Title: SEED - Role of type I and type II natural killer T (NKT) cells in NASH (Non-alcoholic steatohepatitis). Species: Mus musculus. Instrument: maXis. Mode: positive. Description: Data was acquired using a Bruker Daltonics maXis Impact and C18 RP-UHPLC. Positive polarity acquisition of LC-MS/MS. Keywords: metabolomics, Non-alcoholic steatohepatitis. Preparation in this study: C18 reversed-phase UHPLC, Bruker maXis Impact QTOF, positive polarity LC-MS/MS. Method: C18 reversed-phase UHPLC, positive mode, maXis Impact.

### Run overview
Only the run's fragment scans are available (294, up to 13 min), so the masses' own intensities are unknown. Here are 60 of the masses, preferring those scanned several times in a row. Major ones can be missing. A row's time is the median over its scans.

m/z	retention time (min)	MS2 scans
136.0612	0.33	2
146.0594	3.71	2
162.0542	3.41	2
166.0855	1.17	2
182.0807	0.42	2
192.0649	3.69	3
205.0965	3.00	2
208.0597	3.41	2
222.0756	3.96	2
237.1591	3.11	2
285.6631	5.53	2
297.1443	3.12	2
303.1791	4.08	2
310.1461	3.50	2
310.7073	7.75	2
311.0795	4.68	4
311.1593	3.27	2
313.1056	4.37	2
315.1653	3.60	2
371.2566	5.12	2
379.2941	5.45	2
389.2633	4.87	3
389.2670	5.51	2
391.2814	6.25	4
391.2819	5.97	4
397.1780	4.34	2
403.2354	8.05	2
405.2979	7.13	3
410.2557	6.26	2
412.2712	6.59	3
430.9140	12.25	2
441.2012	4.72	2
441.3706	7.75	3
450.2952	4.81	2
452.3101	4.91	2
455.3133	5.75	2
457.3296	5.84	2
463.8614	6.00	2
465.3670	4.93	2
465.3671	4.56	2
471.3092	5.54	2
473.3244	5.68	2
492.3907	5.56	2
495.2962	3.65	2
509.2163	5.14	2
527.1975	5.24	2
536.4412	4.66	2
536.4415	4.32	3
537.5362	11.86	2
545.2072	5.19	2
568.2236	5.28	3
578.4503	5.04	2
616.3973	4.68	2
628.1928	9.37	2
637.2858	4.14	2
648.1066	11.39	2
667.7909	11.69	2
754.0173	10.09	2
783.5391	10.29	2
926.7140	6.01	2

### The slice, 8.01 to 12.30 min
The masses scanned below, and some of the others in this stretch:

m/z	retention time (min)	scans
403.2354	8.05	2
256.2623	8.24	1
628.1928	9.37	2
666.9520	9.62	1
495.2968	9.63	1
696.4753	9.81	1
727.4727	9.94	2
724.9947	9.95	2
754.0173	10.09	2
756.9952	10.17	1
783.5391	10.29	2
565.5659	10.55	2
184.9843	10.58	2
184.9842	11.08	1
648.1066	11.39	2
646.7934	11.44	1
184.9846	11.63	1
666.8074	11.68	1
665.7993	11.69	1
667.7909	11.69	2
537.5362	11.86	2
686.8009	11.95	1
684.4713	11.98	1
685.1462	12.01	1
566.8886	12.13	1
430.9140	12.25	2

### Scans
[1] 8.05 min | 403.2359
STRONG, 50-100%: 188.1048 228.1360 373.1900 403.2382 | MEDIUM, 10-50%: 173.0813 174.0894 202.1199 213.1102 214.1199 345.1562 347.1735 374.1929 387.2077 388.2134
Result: Mass differences fit C4H8 to 347.1735. By mass alone: 173.0813 C9H9N4+.

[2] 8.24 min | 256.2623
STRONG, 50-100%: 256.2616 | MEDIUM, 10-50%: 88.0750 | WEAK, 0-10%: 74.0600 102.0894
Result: Tentatively Palmitamide, CCCCCCCCCCCCCCCC(N)=O or a related isomer (C16H33NO, [M+H]+). (p = 0.66).
Peaks:
256.2616 precursor
88.0750 C4H10NO+ (C12H24 lost)
74.0600 C3H8NO+ (C13H26 lost)
Structure candidates for C16H33NO [M+H]+, most likely first:
44% Palmitamide, CCCCCCCCCCCCCCCC(N)=O
10% N-tetradecylacetamide, CCCCCCCCCCCCCCNC(C)=O
6% amylamine-C11:0, CCCCCCCCCCC(=O)NCCCCC
40% not listed

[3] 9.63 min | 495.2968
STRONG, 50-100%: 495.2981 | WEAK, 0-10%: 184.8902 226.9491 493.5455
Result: Composition C29H45NaO3P+; not identified further. This ion alone may not settle the call.

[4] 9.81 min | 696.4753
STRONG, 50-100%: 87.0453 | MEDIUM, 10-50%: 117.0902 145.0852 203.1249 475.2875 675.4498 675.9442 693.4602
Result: By mass alone: 145.0852 C7H13O3+, 117.0902 C6H13O2+.

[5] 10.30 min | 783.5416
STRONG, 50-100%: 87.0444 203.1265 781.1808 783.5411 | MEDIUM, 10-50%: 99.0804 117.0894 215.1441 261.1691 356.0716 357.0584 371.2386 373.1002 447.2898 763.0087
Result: By mass alone: 99.0804 C6H11O+.

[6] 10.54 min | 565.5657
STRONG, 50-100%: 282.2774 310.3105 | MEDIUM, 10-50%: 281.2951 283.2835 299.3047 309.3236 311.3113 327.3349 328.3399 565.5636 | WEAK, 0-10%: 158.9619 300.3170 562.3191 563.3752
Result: Ion formula probably C36H73N2O2+. This spectrum alone may not be enough to confirm it. (p = 0.78).
Peaks:
565.5636 precursor
327.3349 C20H43N2O+
309.3236 C20H41N2+
299.3047 C18H39N2O+
282.2774 C18H36NO+
Structure candidates for C36H72N2O2 [M+H]+, most likely first:
11% N-[2-(hexadecanoylamino)ethyl]octadecanamide, CCCCCCCCCCCCCCCCCC(=O)NCCNC(=O)CCCCCCCCCCCCCCC
5% CCCCCCCCCCCCCCCC(=O)NCCN(CC)C(=O)CCCCCCCCCCCCCCC (in silico)
84% not listed

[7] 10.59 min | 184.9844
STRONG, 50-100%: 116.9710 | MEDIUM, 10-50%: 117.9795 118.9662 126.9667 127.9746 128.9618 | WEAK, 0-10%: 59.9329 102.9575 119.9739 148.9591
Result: Reads as inorganic or metal-containing ion. (p = 0.80)

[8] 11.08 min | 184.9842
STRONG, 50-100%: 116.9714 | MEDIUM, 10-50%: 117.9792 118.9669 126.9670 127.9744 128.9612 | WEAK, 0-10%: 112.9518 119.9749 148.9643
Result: Reads as inorganic or metal-containing ion. (p = 0.80)

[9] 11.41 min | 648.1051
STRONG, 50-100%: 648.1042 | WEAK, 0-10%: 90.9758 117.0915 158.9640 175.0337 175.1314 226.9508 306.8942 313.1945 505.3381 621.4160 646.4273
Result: Reads as inorganic or metal-containing ion. A better scan would help confirm this. (p = 0.77)

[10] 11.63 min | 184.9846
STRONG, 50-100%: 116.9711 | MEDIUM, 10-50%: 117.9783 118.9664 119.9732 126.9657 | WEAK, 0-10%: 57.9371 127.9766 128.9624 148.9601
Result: Reads as inorganic or metal-containing ion. (p = 0.80)

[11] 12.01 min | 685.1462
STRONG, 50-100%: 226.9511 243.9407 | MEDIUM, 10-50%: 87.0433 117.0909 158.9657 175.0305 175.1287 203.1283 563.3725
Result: By mass alone: 117.0909 C6H13O2+, 87.0433 C4H7O2+.

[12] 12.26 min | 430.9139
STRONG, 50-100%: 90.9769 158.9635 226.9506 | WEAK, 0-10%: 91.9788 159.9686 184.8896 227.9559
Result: Reads as salt cluster ion. (p = 0.84)

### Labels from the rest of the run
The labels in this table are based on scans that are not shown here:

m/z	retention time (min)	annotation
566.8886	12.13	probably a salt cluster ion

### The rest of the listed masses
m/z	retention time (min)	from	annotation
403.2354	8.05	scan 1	unknown
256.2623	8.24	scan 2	tentatively Palmitamide or an isomer, C16H33NO [M+H]+, usually a lab contaminant
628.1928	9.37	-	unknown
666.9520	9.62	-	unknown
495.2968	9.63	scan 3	probably C29H45NaO3P+
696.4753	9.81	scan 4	unknown
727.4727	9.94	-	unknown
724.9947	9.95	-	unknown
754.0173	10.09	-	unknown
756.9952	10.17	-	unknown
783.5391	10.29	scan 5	unknown
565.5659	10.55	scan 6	tentatively C36H73N2O2+
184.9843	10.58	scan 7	probably an inorganic or metal-containing ion
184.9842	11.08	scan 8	probably an inorganic or metal-containing ion
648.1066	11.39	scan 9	probably an inorganic or metal-containing ion
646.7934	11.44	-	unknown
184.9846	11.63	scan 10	probably an inorganic or metal-containing ion
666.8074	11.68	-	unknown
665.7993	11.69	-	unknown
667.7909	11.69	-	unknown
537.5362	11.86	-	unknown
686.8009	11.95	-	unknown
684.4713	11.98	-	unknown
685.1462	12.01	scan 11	unknown
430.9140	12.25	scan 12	probably a salt cluster ion